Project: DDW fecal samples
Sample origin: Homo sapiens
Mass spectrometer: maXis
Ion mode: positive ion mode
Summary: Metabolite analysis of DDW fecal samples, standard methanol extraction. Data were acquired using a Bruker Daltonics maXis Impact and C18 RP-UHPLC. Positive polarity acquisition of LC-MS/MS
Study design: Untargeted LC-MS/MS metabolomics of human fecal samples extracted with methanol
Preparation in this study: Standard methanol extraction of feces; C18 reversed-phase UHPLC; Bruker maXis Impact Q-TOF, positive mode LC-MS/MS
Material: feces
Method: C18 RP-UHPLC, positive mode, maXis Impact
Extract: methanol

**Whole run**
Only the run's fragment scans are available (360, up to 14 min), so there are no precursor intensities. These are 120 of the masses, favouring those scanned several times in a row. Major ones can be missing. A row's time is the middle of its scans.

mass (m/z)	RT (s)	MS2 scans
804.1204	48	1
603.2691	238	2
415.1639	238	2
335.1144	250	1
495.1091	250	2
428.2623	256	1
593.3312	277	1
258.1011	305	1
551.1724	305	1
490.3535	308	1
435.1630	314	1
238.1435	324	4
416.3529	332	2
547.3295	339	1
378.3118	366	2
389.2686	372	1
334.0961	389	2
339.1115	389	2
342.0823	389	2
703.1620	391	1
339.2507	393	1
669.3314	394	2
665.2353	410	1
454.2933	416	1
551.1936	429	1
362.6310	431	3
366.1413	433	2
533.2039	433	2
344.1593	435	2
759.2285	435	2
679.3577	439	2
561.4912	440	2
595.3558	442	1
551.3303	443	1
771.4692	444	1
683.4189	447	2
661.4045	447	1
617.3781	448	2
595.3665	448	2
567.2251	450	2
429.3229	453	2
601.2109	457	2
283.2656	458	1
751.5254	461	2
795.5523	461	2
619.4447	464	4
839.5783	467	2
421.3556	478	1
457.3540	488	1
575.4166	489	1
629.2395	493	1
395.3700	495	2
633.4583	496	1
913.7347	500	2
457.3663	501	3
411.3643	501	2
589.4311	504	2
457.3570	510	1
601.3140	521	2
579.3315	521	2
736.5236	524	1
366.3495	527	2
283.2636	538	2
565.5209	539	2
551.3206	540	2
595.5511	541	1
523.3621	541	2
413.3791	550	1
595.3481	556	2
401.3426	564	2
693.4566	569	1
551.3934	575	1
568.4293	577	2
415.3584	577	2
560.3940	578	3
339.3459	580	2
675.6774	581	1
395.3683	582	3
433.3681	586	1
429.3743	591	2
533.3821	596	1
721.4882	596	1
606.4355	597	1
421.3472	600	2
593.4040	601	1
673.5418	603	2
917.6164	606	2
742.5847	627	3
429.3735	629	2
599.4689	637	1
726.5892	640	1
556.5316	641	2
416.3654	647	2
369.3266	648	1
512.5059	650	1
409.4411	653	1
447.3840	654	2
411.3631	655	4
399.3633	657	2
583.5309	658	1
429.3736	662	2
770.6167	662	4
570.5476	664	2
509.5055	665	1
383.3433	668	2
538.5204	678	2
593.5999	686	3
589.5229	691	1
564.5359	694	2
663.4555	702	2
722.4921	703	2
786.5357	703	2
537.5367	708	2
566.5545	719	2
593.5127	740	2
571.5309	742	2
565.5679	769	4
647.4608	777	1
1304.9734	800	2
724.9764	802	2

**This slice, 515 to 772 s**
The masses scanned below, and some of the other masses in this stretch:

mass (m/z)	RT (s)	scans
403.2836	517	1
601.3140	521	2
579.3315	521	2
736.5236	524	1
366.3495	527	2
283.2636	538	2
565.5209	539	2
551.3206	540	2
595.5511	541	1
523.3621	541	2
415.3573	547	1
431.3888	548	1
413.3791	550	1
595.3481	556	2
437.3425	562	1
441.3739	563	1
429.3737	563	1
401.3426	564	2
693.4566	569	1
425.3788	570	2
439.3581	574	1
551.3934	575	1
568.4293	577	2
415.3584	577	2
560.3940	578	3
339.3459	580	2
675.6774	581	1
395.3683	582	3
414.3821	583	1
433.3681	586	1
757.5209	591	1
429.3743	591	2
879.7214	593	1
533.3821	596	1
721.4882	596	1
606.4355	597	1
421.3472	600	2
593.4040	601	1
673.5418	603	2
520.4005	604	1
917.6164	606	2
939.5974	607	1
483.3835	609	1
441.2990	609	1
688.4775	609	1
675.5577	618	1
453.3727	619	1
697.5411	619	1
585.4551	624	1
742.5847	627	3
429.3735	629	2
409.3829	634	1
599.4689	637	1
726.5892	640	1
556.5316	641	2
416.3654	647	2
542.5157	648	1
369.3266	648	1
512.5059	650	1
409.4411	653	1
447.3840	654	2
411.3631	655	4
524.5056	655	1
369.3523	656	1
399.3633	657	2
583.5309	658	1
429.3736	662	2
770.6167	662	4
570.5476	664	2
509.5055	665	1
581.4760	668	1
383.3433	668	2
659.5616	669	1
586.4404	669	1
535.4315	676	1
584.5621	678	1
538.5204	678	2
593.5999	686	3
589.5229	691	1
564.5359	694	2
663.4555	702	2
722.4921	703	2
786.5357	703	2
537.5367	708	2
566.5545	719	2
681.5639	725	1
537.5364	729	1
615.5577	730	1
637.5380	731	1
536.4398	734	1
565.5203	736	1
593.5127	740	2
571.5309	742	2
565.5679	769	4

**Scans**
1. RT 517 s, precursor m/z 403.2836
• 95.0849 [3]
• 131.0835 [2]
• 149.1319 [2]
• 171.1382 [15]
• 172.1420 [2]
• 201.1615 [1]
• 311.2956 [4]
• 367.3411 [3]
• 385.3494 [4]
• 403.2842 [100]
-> Low-mass fragments fit 149.1319 C11H17+, 95.0849 C7H11+. Formula candidates: C25H39O4+ 0.32. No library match.

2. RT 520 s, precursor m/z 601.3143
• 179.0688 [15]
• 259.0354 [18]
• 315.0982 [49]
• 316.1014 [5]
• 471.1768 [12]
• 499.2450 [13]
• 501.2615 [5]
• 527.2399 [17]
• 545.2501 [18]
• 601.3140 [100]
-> Likely formula C28H51O10P ([M+Na]+, ion C28H51NaO10P+). (p = 0.85).
Fragment ions: 601.3140: C28H51NaO10P+ (precursor); 545.2501: C24H43NaO10P+ (loss of C4H8); 527.2399: C24H41NaO9P+ (loss of C4H10O); 471.1768: C20H33NaO9P+; 179.0688: C8H12NaO3+

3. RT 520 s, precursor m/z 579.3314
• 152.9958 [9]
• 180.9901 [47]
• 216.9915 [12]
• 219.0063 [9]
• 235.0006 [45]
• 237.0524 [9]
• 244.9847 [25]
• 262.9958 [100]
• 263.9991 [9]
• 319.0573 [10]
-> Comes out with scan 2, and together they fit one molecule, C28H51O10P, as [M+Na]+ there and [M+H]+ here. So this ion is probably C28H52O10P+.
Fragment ions: 244.9847: C8H6O7P+; 237.0524: C8H14O6P+; 235.0006: C7H8O7P+; 180.9901: C4H6O6P+; 152.9958: C3H6O5P+

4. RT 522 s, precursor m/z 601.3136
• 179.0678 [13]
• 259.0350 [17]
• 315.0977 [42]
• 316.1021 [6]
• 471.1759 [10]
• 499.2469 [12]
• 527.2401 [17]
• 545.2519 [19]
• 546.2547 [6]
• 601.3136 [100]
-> Likely formula C28H51O10P ([M+Na]+, ion C28H51NaO10P+). (p = 0.85).
Fragment ions: 601.3136: C28H51NaO10P+ (precursor); 545.2519: C24H43NaO10P+ (loss of C4H8); 527.2401: C24H41NaO9P+ (loss of C4H10O); 499.2469: C25H40O8P+; 471.1759: C20H33NaO9P+; 179.0678: C8H12NaO3+

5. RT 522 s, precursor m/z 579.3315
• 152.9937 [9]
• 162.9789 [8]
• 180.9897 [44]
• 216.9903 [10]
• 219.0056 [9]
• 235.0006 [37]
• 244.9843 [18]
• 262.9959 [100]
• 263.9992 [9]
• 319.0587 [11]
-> Comes out with scan 2, and the two masses fit one molecule, C28H51O10P, as [M+Na]+ there and [M+H]+ here. So this ion is probably C28H52O10P+.
Fragment ions: 244.9843: C8H6O7P+; 235.0006: C7H8O7P+; 219.0056: C7H8O6P+; 216.9903: C7H6O6P+; 180.9897: C4H6O6P+; 162.9789: C4H4O5P+; 152.9937: C3H6O5P+

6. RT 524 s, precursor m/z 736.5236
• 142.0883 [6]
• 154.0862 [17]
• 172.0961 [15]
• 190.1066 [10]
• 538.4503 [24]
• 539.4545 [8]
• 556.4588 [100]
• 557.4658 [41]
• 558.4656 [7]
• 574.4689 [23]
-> Likely formula C38H73NO12 ([M+H]+, ion C38H74NO12+). (p = 0.81).
Fragment ions: 574.4689: C32H64NO7+; 556.4588: C32H62NO6+; 538.4503: C32H60NO5+; 190.1066: C8H16NO4+; 172.0961: C8H14NO3+; 154.0862: C8H12NO2+
Structure candidates for C38H73NO12 [M+H]+, most likely first: CCCCCCCCCCCCCCCCCCCCCCC(O)C(=O)NC(COC1OC(CO)C(O)C(O)C1O)C(O)C(O)CCCC(=O)O (in silico): 0.13; other: 0.87

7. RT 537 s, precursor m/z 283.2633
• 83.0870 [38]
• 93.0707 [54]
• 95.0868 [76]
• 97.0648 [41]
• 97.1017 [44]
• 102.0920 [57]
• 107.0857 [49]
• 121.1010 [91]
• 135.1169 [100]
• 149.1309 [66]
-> Likely formula C18H34O2 ([M+H]+, ion C18H35O2+). (p = 0.84).
Fragment ions: 135.1169: C10H15+; 121.1010: C9H13+; 107.0857: C8H11+; 97.1017: C7H13+; 97.0648: C6H9O+; 93.0707: C7H9+

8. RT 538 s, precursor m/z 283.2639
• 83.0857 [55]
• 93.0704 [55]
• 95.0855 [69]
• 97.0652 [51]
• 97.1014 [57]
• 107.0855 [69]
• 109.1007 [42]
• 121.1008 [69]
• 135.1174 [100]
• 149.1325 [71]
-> Likely formula C18H34O2 ([M+H]+, ion C18H35O2+). (p = 0.86).
Fragment ions: 149.1325: C11H17+; 135.1174: C10H15+; 121.1008: C9H13+; 109.1007: C8H13+; 107.0855: C8H11+; 97.1014: C7H13+; 97.0652: C6H9O+; 95.0855: C7H11+; 93.0704: C7H9+; 83.0857: C6H11+

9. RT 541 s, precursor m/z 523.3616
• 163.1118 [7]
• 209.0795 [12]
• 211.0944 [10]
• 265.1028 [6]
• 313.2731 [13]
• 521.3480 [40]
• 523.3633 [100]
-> Tentative composition C28H52NaO7+.

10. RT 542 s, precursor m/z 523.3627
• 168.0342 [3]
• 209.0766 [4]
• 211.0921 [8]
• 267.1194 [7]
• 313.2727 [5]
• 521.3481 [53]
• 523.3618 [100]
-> Tentative composition C28H52NaO7+.

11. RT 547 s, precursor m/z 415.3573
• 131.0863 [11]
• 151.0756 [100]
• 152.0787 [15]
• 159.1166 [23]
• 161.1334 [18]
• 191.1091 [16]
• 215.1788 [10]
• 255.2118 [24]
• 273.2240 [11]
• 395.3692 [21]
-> Tentative composition C28H47O2+. (p = 0.72).
Fragment ions: 255.2118: C19H27+; 215.1788: C16H23+; 161.1334: C12H17+; 159.1166: C12H15+; 151.0756: C9H11O2+; 131.0863: C10H11+
Structure candidates for C28H46O2 [M+H]+, most likely first: dehydro-gamma-tocopherol, Cc1c(O)cc2c(c1C)OC(C)(CCCC(C)CCCC(C)CCCC(C)C)C=C2: 0.16; CC(=CCCC1(C)CCc2cc(O)c(C)c(C)c2O1)CCCC(C)CCCC(C)C: 0.05; CC(C)=CCCC(C)CCCC(C)CCCC1(C)CCc2cc(O)c(C)c(C)c2O1: 0.05; CC(C)=CCCC(C)CCCC(C)CCCC1(C)CCc2c(C)c(O)cc(C)c2O1: 0.04; other: 0.70

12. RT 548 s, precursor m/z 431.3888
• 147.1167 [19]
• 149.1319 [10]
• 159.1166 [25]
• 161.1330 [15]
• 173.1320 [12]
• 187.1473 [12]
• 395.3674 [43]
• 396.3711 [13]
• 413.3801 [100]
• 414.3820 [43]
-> Likely formula C29H50O2 ([M+H]+, ion C29H51O2+). (p = 0.86).
Fragment ions: 413.3801: C29H49O+ (loss of H2O); 395.3674: C29H47+ (loss of 2 H2O); 187.1473: C14H19+; 173.1320: C13H17+; 161.1330: C12H17+; 159.1166: C12H15+; 149.1319: C11H17+; 147.1167: C11H15+
Structure candidates for C29H50O2 [M+H]+, most likely first: Stigmast-4-ene-3,6-diol, CCC(CCC(C)C1CCC2C3CC(O)C4=CC(O)CCC4(C)C3CCC12C)C(C)C: 0.22; CCC(CCC(C)C1CCC2C3C=CC4(O)CC(O)CCC4(C)C3CCC12C)C(C)C: 0.07; CCC(CCC(C)C1CCC2C3CC4OC45CC(O)CCC5(C)C3CCC12C)C(C)C: 0.04; CC(C)CCCC(C)C1CCC2C3CC=C4C(C)(C)C(O)C(O)CC4(C)C3CCC12C: 0.03; other: 0.64

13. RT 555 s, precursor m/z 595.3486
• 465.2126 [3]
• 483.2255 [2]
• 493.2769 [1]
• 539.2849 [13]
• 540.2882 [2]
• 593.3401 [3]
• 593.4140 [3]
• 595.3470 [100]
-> Precursor loses C4H8 to 539.2849. Formula candidates: C32H51O10+ 0.11. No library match.

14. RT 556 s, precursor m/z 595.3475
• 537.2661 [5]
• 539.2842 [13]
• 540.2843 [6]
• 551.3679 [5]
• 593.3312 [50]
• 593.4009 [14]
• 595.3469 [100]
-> Tentative composition C30H52NaO10+.

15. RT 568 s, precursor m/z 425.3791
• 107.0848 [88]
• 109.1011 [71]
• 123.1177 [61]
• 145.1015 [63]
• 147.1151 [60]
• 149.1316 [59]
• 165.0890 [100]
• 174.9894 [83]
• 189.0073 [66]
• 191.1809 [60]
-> The ion is C30H49O+.

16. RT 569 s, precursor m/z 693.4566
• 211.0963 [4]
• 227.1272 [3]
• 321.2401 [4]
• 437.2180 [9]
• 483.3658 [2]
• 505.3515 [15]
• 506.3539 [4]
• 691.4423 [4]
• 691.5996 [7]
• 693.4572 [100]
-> Tentative composition C37H66NaO10+.
Fragment ions: 693.4572: C37H66NaO10+ (precursor); 321.2401: C18H34NaO3+; 227.1272: C12H19O4+; 211.0963: C11H15O4+

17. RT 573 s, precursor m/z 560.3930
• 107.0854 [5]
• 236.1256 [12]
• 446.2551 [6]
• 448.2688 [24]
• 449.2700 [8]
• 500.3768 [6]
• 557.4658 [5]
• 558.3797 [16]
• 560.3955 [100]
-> Likely formula C31H55NO6 ([M+Na]+, ion C31H55NNaO6+). A better scan would help confirm this. (p = 0.78).
Fragment ions: 560.3955: C31H55NNaO6+ (precursor); 500.3768: C31H50NO4+; 448.2688: C23H39NNaO6+; 236.1256: C11H19NNaO3+; 107.0854: C8H11+

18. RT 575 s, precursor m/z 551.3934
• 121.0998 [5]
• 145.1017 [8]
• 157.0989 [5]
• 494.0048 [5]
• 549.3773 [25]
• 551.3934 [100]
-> Tentative composition C30H56NaO7+. A better scan would help confirm this.

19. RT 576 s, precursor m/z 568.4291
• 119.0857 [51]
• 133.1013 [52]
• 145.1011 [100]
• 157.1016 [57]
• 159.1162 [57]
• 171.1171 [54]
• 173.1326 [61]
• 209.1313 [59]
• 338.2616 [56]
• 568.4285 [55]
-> Low-mass fragments fit 173.1326 C13H17+, 171.1171 C13H15+, 159.1162 C12H15+, 157.1016 C12H13+, 145.1011 C11H13+, 133.1013 C10H13+, 119.0857 C9H11+. Formula candidates: C36H59NO2P+ 0.10. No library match.

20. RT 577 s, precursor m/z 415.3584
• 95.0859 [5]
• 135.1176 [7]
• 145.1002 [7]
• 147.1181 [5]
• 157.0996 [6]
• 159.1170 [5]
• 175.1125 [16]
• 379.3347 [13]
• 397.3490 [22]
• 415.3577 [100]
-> Likely formula C28H46O2 ([M+H]+, ion C28H47O2+). (p = 0.82). Class: Steroids and steroid derivatives.
Fragment ions: 415.3577: C28H47O2+ (precursor); 397.3490: C28H45O+ (loss of H2O); 379.3347: C28H43+ (loss of 2 H2O); 175.1125: C12H15O+; 159.1170: C12H15+; 145.1002: C11H13+; 135.1176: C10H15+; 95.0859: C7H11+
Structure candidates for C28H46O2 [M+H]+, most likely first: CC(C)C(C)CCC(C)C1CCC2C3C(C=O)=C4CC(O)CCC4(C)C3CCC12C: 0.17; 7-Ketocampesterol, CC(C)C(C)CCC(C)C1CCC2C3C(=O)C=C4CC(O)CCC4(C)C3CCC12C: 0.12; CCC(CCCC1CCC2C3C(=O)C=C4CC(O)CCC4(C)C3CCC12C)C(C)C: 0.03; other: 0.68

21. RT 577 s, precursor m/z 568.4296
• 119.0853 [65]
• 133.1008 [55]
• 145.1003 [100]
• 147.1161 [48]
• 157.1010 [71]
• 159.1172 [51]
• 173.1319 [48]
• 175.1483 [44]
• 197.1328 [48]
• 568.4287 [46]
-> Low-mass fragments fit 173.1319 C13H17+, 159.1172 C12H15+, 157.1010 C12H13+, 147.1161 C11H15+, 133.1008 C10H13+, 119.0853 C9H11+. Formula candidates: C36H59NO2P+ 0.09. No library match.

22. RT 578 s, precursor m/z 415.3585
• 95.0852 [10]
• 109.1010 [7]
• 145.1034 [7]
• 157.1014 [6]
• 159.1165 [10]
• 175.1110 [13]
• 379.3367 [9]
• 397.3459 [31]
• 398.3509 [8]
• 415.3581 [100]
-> Likely formula C28H46O2 ([M+H]+, ion C28H47O2+). (p = 0.81).
Fragment ions: 415.3581: C28H47O2+ (precursor); 397.3459: C28H45O+ (loss of H2O); 379.3367: C28H43+ (loss of 2 H2O); 175.1110: C12H15O+; 159.1165: C12H15+; 157.1014: C12H13+; 109.1010: C8H13+; 95.0852: C7H11+
Structure candidates for C28H46O2 [M+H]+, most likely first: CC(C)C(C)CCC(C)C1CCC2C3C(C=O)=C4CC(O)CCC4(C)C3CCC12C: 0.17; 7-Ketocampesterol, CC(C)C(C)CCC(C)C1CCC2C3C(=O)C=C4CC(O)CCC4(C)C3CCC12C: 0.12; CCC(CCCC1CCC2C3C(=O)C=C4CC(O)CCC4(C)C3CCC12C)C(C)C: 0.03; other: 0.68

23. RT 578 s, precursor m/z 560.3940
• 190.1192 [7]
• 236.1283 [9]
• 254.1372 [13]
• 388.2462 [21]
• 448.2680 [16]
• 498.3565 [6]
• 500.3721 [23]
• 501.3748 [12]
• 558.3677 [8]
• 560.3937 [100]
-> Likely formula C31H55NO6 ([M+Na]+, ion C31H55NNaO6+). (p = 0.82).
Fragment ions: 560.3937: C31H55NNaO6+ (precursor); 500.3721: C29H51NNaO4+ (loss of C2H4O2); 448.2680: C23H39NNaO6+; 388.2462: C21H35NNaO4+; 236.1283: C13H18NO3+; 190.1192: C10H17NNaO+

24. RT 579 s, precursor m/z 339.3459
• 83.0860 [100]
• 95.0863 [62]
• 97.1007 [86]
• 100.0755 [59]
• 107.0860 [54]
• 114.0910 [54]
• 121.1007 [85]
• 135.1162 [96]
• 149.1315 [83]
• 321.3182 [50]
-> Low-mass fragments fit 135.1162 C10H15+, 121.1007 C9H13+, 107.0860 C8H11+, 97.1007 C7H13+, 95.0863 C7H11+, 83.0860 C6H11+. Formula: undetermined. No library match.

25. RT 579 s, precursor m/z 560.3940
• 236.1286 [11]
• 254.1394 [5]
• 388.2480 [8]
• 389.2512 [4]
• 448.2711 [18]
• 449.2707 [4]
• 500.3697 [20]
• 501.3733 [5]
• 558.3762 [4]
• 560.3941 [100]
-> Likely formula C31H55NO6 ([M+Na]+, ion C31H55NNaO6+). (p = 0.82).
Fragment ions: 560.3941: C31H55NNaO6+ (precursor); 500.3697: C29H51NNaO4+ (loss of C2H4O2); 389.2512: C21H36NNaO4+•; 388.2480: C21H35NNaO4+; 254.1394: C13H20NO4+; 236.1286: C13H18NO3+

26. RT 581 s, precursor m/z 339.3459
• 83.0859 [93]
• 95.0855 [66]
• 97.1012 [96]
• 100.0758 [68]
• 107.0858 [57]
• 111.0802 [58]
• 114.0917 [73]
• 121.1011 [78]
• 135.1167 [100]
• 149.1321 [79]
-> Low-mass fragments fit 135.1167 C10H15+, 121.1011 C9H13+, 107.0858 C8H11+, 97.1012 C7H13+, 95.0855 C7H11+, 83.0859 C6H11+. Formula: undetermined. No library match.

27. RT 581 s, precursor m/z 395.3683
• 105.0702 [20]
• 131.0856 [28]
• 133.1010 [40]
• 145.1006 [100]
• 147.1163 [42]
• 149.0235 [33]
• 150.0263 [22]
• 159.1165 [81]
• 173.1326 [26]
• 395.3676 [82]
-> Tentative composition C29H47+. (p = 0.88).
Fragment ions: 395.3676: C29H47+ (precursor); 173.1326: C13H17+; 159.1165: C12H15+; 147.1163: C11H15+; 145.1006: C11H13+; 133.1010: C10H13+; 131.0856: C10H11+; 105.0702: C8H9+
Structure candidates, most likely first: Ikshusterol, CCC(CCC(C)C1CCC2C3C(O)C=C4CC(O)CCC4(C)C3CCC12C)C(C)C as [M+H-2H2O]+: 0.19; Stigmast-4-ene-3,6-diol, CCC(CCC(C)C1CCC2C3CC(O)C4=CC(O)CCC4(C)C3CCC12C)C(C)C as [M+H-2H2O]+: 0.04; CCC(CCC(C)C1CCC2C3C=CC4=CC=CCC4(C)C3CCC12C)C(C)C as [M+H]+: 0.04; other: 0.73

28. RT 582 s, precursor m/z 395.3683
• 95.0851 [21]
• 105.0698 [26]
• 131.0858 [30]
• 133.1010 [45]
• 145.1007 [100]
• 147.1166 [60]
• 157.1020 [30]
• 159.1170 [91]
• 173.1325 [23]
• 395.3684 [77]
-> Tentative composition C29H47+. (p = 0.88).
Fragment ions: 395.3684: C29H47+ (precursor); 173.1325: C13H17+; 159.1170: C12H15+; 157.1020: C12H13+; 147.1166: C11H15+; 145.1007: C11H13+; 133.1010: C10H13+; 131.0858: C10H11+; 105.0698: C8H9+; 95.0851: C7H11+
Structure candidates, most likely first: Ikshusterol, CCC(CCC(C)C1CCC2C3C(O)C=C4CC(O)CCC4(C)C3CCC12C)C(C)C as [M+H-2H2O]+: 0.19; Stigmast-4-ene-3,6-diol, CCC(CCC(C)C1CCC2C3CC(O)C4=CC(O)CCC4(C)C3CCC12C)C(C)C as [M+H-2H2O]+: 0.04; CCC(CCC(C)C1CCC2C3C=CC4=CC=CCC4(C)C3CCC12C)C(C)C as [M+H]+: 0.04; other: 0.73

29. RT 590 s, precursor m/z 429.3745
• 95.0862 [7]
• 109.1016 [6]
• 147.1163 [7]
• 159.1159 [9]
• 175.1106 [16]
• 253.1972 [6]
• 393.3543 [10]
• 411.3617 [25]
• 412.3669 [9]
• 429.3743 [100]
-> Tentatively CCC(CCC(C)C1CCC2C3C(=O)C=C4CC(O)CCC4(C)C3CCC12C)C(C)C or a related isomer (C29H48O2, [M+H]+). (p = 0.51). Class: Steroids and steroid derivatives.
Fragment ions: 429.3743: C29H49O2+ (precursor); 411.3617: C29H47O+ (loss of H2O); 393.3543: C29H45+ (loss of 2 H2O); 175.1106: C12H15O+; 159.1159: C12H15+; 147.1163: C11H15+; 109.1016: C8H13+; 95.0862: C7H11+
Structure candidates for C29H48O2 [M+H]+, most likely first: CCC(CCC(C)C1CCC2C3C(=O)C=C4CC(O)CCC4(C)C3CCC12C)C(C)C: 0.24; 6alpha-hydroxystigmast-4-en-3-one, CCC(CCC(C)C1CCC2C3CC(O)C4=CC(=O)CCC4(C)C3CCC12C)C(C)C: 0.10; CCC(CCC(C)C1CCC2C3C(C=O)=C4CC(O)CCC4(C)C3CCC12C)C(C)C: 0.05; other: 0.61

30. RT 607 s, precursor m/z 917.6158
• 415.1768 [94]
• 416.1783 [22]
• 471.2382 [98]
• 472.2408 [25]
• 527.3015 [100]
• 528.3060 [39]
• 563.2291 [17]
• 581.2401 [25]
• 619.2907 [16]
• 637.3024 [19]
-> [M+H]+ of C56H84O10; best candidate, uncertain: CC(C)(C)c1cc(CCC(=O)OCC(CO)(COC(=O)CCc2cc(C(C)(C)C)c(O)c(C(C)(C)C)c2)COC(=O)CCc2cc(C(C)(C)C)c(O)c(C(C)(C)C)c2)cc(C(C)(C)C)c1O. A better scan would help confirm this. (p = 0.60).
Fragment ions: 637.3024: C36H45O10+; 619.2907: C36H43O9+; 581.2401: C32H37O10+; 563.2291: C32H35O9+; 527.3015: C31H43O7+; 471.2382: C27H35O7+; 415.1768: C23H27O7+
Structure candidates for C56H84O10 [M+H]+, most likely first: CC(C)(C)c1cc(CCC(=O)OCC(CO)(COC(=O)CCc2cc(C(C)(C)C)c(O)c(C(C)(C)C)c2)COC(=O)CCc2cc(C(C)(C)C)c(O)c(C(C)(C)C)c2)cc(C(C)(C)C)c1O: 0.60; other: 0.40

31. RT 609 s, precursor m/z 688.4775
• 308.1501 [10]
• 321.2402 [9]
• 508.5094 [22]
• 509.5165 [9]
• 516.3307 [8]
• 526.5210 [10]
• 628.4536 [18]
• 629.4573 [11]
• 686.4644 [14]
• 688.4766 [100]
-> Tentative composition C38H67NNaO8+.

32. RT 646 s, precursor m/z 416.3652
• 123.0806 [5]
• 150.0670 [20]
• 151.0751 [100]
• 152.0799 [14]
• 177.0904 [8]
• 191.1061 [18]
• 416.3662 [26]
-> Formula candidates: C26H46N3O+ 0.43. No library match.

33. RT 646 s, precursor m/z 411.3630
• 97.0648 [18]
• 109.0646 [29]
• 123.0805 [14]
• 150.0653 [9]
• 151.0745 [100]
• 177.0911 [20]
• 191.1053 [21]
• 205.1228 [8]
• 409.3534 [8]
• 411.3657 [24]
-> The ion is C29H47O+. A better scan would help confirm this. Some main peaks are unassigned, so the spectrum may be mixed.

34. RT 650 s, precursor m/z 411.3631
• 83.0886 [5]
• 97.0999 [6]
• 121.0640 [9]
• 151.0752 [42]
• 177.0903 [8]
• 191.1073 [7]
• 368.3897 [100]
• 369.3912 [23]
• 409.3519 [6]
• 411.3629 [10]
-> The ion is C29H47O+. A better scan would help confirm this. Some main peaks are unassigned, so the spectrum may be mixed.

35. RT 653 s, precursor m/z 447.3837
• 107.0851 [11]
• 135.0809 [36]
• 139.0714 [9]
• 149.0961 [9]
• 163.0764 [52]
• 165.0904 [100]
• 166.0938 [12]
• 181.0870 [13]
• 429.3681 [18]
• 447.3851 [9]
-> Likely formula C29H50O3 ([M+H]+, ion C29H51O3+). (p = 0.86).
Fragment ions: 447.3851: C29H51O3+ (precursor); 181.0870: C10H13O3+; 165.0904: C10H13O2+; 163.0764: C10H11O2+; 149.0961: C10H13O+; 135.0809: C9H11O+; 107.0851: C8H11+
Structure candidates for C29H50O3 [M+H]+, most likely first: Tocopherylquinone, CC1=C(C)C(=O)C(CCC(C)(O)CCCC(C)CCCC(C)CCCC(C)C)=C(C)C1=O: 0.50; CC1=C(C)C(=O)C2(CCC(C)CCCC(C)CCCC(C)CCCC(C)C)OC2(C)C1=O: 0.06; CC1=C(C)C2=C(CCC(C)(CCCC(C)CCCC(C)CCCC(C)C)O2)C(C)(O)C1=O: 0.06; Cc1c(O)c(C)c2c(c1CO)OC(C)(CCCC(C)CCCC(C)CCCC(C)C)CC2: 0.05; CC1=C(C)C(C)(O)C(=O)C2=C1OC(C)(CCCC(C)CCCC(C)CCCC(C)C)CC2: 0.04; other: 0.29

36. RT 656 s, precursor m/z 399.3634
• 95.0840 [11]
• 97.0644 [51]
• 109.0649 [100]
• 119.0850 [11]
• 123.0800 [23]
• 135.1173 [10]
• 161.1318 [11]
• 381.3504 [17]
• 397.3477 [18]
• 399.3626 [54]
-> [M+H]+ of C28H46O; best candidate, uncertain: campest-4-en-3-one, CC(C)C(C)CCC(C)C1CCC2C3CCC4=CC(=O)CCC4(C)C3CCC12C. (p = 0.66).
Fragment ions: 399.3626: C28H47O+ (precursor); 381.3504: C28H45+ (loss of H2O); 161.1318: C12H17+; 135.1173: C10H15+; 123.0800: C8H11O+; 119.0850: C9H11+; 109.0649: C7H9O+; 97.0644: C6H9O+
Structure candidates for C28H46O [M+H]+, most likely first: campest-4-en-3-one, CC(C)C(C)CCC(C)C1CCC2C3CCC4=CC(=O)CCC4(C)C3CCC12C: 0.66; CCC(C)CCCC(C)C1CCC2C3CCC4=CC(=O)CCC4(C)C3CCC12C: 0.03; other: 0.31

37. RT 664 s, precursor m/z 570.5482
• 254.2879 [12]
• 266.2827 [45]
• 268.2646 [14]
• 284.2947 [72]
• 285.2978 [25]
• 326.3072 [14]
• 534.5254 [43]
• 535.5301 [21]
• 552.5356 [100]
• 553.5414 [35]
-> A weak lead: Cer 35:0;O3, C35H71NO4, [M+H]+. (p = 0.52).
Fragment ions: 552.5356: C35H70NO3+ (loss of H2O); 534.5254: C35H68NO2+ (loss of 2 H2O); 326.3072: C20H40NO2+; 284.2947: C18H38NO+; 268.2646: C17H34NO+; 266.2827: C18H36N+

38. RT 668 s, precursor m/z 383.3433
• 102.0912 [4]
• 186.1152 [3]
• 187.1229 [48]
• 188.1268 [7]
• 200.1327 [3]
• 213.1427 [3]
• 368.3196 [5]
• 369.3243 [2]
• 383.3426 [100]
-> Tentative composition C26H43N2+. (p = 0.82).
Fragment ions: 383.3426: C26H43N2+ (precursor); 368.3196: C25H40N2+•; 187.1229: C12H15N2+

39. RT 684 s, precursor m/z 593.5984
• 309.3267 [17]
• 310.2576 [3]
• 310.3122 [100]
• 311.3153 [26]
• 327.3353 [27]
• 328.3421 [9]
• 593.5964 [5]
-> Likely CCCCCCCCCCCCCCCCCC(=O)NCCNC(=O)CCCCCCCCCCCCCCCCC or a close isomer (C38H76N2O2, [M+H]+). (p = 0.75). Class: Fatty Acyls.
Fragment ions: 593.5964: C38H77N2O2+ (precursor); 327.3353: C20H43N2O+; 310.3122: C20H40NO+; 309.3267: C20H41N2+

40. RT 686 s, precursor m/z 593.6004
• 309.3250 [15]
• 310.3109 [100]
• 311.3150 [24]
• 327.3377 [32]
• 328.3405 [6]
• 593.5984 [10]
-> Likely CCCCCCCCCCCCCCCCCC(=O)NCCNC(=O)CCCCCCCCCCCCCCCCC or a close isomer (C38H76N2O2, [M+H]+). (p = 0.75).
Fragment ions: 593.5984: C38H77N2O2+ (precursor); 327.3377: C20H43N2O+; 310.3109: C20H40NO+; 309.3250: C20H41N2+

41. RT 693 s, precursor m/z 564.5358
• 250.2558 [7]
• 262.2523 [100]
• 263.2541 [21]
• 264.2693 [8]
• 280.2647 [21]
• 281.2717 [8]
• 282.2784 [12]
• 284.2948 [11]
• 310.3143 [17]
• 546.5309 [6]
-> A weak lead: Cer 36:2;O2, C36H69NO3, [M+H]+. (p = 0.68).
Fragment ions: 284.2948: C18H38NO+; 282.2784: C18H36NO+; 280.2647: C18H34NO+; 264.2693: C18H34N+; 262.2523: C18H32N+

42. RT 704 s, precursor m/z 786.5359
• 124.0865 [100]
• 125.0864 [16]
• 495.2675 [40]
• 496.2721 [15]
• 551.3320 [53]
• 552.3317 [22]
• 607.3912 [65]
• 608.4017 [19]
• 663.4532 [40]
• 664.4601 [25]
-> Low-mass fragments fit 124.0865 C6H10N3+. Formula: undetermined. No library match.

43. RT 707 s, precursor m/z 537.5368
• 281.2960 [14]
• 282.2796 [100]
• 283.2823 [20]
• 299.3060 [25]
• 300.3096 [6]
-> Tentatively N-[2-(hexadecanoylamino)ethyl]hexadecanamide, CCCCCCCCCCCCCCCC(=O)NCCNC(=O)CCCCCCCCCCCCCCC or a related isomer (C34H68N2O2, [M+H]+). (p = 0.68).
Fragment ions: 299.3060: C18H39N2O+; 282.2796: C18H36NO+; 281.2960: C18H37N2+

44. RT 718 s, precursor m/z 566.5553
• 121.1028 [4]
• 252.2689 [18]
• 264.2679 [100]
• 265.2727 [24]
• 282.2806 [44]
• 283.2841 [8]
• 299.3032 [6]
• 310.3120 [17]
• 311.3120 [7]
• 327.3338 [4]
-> A weak lead: Cer 36:1;O2, C36H71NO3, [M+H]+. (p = 0.65).
Fragment ions: 310.3120: C20H40NO+; 282.2806: C18H36NO+; 264.2679: C18H34N+; 252.2689: C17H34N+

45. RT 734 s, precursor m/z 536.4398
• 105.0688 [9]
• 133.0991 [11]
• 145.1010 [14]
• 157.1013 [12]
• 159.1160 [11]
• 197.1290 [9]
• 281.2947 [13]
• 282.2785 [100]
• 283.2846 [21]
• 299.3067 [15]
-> Low-mass fragments fit 157.1013 C12H13+, 145.1010 C11H13+. Formula: undetermined. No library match.

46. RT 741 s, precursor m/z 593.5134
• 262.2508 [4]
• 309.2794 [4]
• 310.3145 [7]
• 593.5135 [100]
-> The ion is C35H70NaO5+. This ion alone may not settle the call.

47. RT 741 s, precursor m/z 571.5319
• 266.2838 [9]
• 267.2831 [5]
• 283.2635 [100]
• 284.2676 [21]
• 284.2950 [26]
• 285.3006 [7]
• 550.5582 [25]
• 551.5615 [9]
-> Tentatively 2-[2-(2-tridecoxyethoxy)ethoxy]ethyl hexadecanoate, CCCCCCCCCCCCCCCC(=O)OCCOCCOCCOCCCCCCCCCCCCC or a related isomer (C35H70O5, [M+H]+). (p = 0.70).
Fragment ions: 283.2635: C18H35O2+

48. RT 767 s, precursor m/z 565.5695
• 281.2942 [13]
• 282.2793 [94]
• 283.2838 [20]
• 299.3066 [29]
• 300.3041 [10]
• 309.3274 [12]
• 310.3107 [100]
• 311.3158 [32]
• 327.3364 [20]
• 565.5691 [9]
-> Likely N-[2-(hexadecanoylamino)ethyl]octadecanamide, CCCCCCCCCCCCCCCCCC(=O)NCCNC(=O)CCCCCCCCCCCCCCC or a close isomer (C36H72N2O2, [M+H]+). (p = 0.73).
Fragment ions: 565.5691: C36H73N2O2+ (precursor); 327.3364: C20H43N2O+; 310.3107: C20H40NO+; 309.3274: C20H41N2+; 299.3066: C18H39N2O+; 282.2793: C18H36NO+; 281.2942: C18H37N2+

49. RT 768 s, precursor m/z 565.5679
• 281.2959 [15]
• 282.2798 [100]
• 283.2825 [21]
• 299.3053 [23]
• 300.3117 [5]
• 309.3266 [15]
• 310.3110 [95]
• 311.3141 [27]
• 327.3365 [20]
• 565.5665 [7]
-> Likely N-[2-(hexadecanoylamino)ethyl]octadecanamide, CCCCCCCCCCCCCCCCCC(=O)NCCNC(=O)CCCCCCCCCCCCCCC or a close isomer (C36H72N2O2, [M+H]+). (p = 0.73).
Fragment ions: 565.5665: C36H73N2O2+ (precursor); 327.3365: C20H43N2O+; 310.3110: C20H40NO+; 309.3266: C20H41N2+; 299.3053: C18H39N2O+; 282.2798: C18H36NO+; 281.2959: C18H37N2+

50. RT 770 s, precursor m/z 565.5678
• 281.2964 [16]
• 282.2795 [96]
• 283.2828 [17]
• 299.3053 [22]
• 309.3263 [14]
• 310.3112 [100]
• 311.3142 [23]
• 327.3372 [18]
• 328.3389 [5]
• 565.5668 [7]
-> Likely N-[2-(hexadecanoylamino)ethyl]octadecanamide, CCCCCCCCCCCCCCCCCC(=O)NCCNC(=O)CCCCCCCCCCCCCCC or a close isomer (C36H72N2O2, [M+H]+). (p = 0.73).
Fragment ions: 565.5668: C36H73N2O2+ (precursor); 327.3372: C20H43N2O+; 310.3112: C20H40NO+; 309.3263: C20H41N2+; 299.3053: C18H39N2O+; 282.2795: C18H36NO+; 281.2964: C18H37N2+

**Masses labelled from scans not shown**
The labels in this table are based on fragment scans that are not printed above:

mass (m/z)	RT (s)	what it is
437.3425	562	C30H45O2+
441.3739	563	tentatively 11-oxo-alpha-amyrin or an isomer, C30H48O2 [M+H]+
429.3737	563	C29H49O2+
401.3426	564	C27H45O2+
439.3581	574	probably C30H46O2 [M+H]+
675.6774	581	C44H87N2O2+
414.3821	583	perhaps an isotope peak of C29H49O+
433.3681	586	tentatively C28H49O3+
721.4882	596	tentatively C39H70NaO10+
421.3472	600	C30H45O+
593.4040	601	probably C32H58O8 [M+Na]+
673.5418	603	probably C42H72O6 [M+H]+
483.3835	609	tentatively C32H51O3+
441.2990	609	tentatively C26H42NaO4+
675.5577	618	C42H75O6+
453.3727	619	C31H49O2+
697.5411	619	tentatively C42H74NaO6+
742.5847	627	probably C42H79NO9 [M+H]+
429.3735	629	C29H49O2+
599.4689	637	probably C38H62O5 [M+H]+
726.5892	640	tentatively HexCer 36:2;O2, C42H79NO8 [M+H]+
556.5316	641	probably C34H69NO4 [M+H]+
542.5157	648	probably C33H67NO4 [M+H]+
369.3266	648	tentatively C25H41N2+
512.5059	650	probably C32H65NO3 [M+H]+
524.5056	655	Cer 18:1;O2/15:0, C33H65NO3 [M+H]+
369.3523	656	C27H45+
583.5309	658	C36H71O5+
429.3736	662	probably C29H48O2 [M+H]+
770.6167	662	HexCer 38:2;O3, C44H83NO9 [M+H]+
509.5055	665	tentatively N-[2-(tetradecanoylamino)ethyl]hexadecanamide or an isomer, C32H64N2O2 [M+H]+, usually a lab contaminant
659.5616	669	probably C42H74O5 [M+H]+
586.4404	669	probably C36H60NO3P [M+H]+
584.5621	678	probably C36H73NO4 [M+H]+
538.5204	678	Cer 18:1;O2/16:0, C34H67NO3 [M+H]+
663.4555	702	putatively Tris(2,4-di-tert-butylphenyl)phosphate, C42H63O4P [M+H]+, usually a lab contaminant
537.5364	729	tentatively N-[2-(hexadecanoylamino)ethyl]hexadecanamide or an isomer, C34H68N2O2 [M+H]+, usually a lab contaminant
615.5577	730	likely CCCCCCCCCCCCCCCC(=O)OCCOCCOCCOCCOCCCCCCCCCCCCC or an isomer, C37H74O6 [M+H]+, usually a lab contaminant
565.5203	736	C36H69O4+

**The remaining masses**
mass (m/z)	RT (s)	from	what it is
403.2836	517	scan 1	unlabelled
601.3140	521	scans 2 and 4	probably C28H51O10P [M+Na]+
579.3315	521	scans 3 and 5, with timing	probably [M+H]+ of the molecule that gives 601.3140 (C28H51O10P)
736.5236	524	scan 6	probably C38H73NO12 [M+H]+
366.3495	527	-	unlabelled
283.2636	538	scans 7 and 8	probably C18H34O2 [M+H]+
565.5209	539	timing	probably [2M+H]+ of the molecule that gives 283.2636 (C18H34O2)
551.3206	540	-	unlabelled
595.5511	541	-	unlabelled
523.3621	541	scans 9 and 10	tentatively C28H52NaO7+
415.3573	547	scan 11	tentatively C28H47O2+
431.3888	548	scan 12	probably C29H50O2 [M+H]+
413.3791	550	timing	probably [M+H-H2O]+ of the molecule that gives 431.3888 (C29H50O2)
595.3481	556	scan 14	tentatively C30H52NaO10+
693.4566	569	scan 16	tentatively C37H66NaO10+
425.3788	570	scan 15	probably C30H49O+
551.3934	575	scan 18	tentatively C30H56NaO7+
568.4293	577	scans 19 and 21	unlabelled
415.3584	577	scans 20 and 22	probably C28H46O2 [M+H]+
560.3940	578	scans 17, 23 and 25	probably C31H55NO6 [M+Na]+
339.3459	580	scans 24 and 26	unlabelled
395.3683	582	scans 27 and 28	tentatively C29H47+
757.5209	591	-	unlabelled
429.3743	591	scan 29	tentatively CCC(CCC(C)C1CCC2C3C(=O)C=C4CC(O)CCC4(C)C3CCC12C)C(C)C or an isomer, C29H48O2 [M+H]+
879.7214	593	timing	probably [2M+Na]+ of the molecule that gives 429.3743 (C29H48O2)
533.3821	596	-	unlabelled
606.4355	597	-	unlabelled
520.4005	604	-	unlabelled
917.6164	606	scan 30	tentatively CC(C)(C)c1cc(CCC(=O)OCC(CO)(COC(=O)CCc2cc(C(C)(C)C)c(O)c(C(C)(C)C)c2)COC(=O)CCc2cc(C(C)(C)C)c(O)c(C(C)(C)C)c2)cc(C(C)(C)C)c1O, C56H84O10 [M+H]+, usually a lab contaminant
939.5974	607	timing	probably [M+Na]+ of the molecule that gives 917.6164 (C56H84O10), usually a lab contaminant
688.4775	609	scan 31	tentatively C38H67NNaO8+
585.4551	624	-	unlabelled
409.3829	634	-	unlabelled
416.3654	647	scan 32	unlabelled
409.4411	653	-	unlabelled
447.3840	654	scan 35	probably C29H50O3 [M+H]+
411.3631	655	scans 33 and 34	probably C29H47O+ (the spectrum may be mixed)
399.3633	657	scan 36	tentatively campest-4-en-3-one, C28H46O [M+H]+
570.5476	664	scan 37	tentatively Cer 35:0;O3, C35H71NO4 [M+H]+
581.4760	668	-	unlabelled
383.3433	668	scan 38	tentatively C26H43N2+
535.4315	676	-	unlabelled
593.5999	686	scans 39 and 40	likely CCCCCCCCCCCCCCCCCC(=O)NCCNC(=O)CCCCCCCCCCCCCCCCC or an isomer, C38H76N2O2 [M+H]+, usually a lab contaminant
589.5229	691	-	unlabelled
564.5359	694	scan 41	tentatively Cer 36:2;O2, C36H69NO3 [M+H]+
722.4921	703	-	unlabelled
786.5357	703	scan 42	unlabelled
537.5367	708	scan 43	tentatively N-[2-(hexadecanoylamino)ethyl]hexadecanamide or an isomer, C34H68N2O2 [M+H]+, usually a lab contaminant
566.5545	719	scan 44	tentatively Cer 36:1;O2, C36H71NO3 [M+H]+
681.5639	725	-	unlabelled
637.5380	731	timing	probably [M+Na]+ of the molecule that gives 615.5577 (C37H74O6), usually a lab contaminant
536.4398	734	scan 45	unlabelled
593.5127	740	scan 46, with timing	probably [M+Na]+ of the molecule that gives 571.5309 (C35H70O5), usually a lab contaminant
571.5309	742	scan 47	tentatively 2-[2-(2-tridecoxyethoxy)ethoxy]ethyl hexadecanoate or an isomer, C35H70O5 [M+H]+, usually a lab contaminant
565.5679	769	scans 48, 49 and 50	likely N-[2-(hexadecanoylamino)ethyl]octadecanamide or an isomer, C36H72N2O2 [M+H]+, usually a lab contaminant

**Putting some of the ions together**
- At 521 s, 2 masses probably come from one molecule, C28H51O10P: 601.3140 [M+Na]+ and 579.3315 [M+H]+.
- At 538 s, 2 masses probably come from one molecule, C18H34O2: 283.2636 [M+H]+ and 565.5209 [2M+H]+.
- At 548 s, 2 masses probably come from one molecule, C29H50O2: 431.3888 [M+H]+ and 413.3791 [M+H-H2O]+.
- At 591 s, 2 masses probably come from one molecule, tentatively CCC(CCC(C)C1CCC2C3C(=O)C=C4CC(O)CCC4(C)C3CCC12C)C(C)C or an isomer (C29H48O2): 429.3743 [M+H]+ and 879.7214 [2M+Na]+.
- At 606 s, 2 masses probably come from one molecule, tentatively CC(C)(C)c1cc(CCC(=O)OCC(CO)(COC(=O)CCc2cc(C(C)(C)C)c(O)c(C(C)(C)C)c2)COC(=O)CCc2cc(C(C)(C)C)c(O)c(C(C)(C)C)c2)cc(C(C)(C)C)c1O (C56H84O10), usually a lab contaminant: 917.6164 [M+H]+ and 939.5974 [M+Na]+.
- At 730 s, 2 masses probably come from one molecule, likely CCCCCCCCCCCCCCCC(=O)OCCOCCOCCOCCOCCCCCCCCCCCCC or an isomer (C37H74O6), usually a lab contaminant: 615.5577 [M+H]+ and 637.5380 [M+Na]+.
- At 742 s, 2 masses probably come from one molecule, tentatively 2-[2-(2-tridecoxyethoxy)ethoxy]ethyl hexadecanoate or an isomer (C35H70O5), usually a lab contaminant: 571.5309 [M+H]+ and 593.5127 [M+Na]+.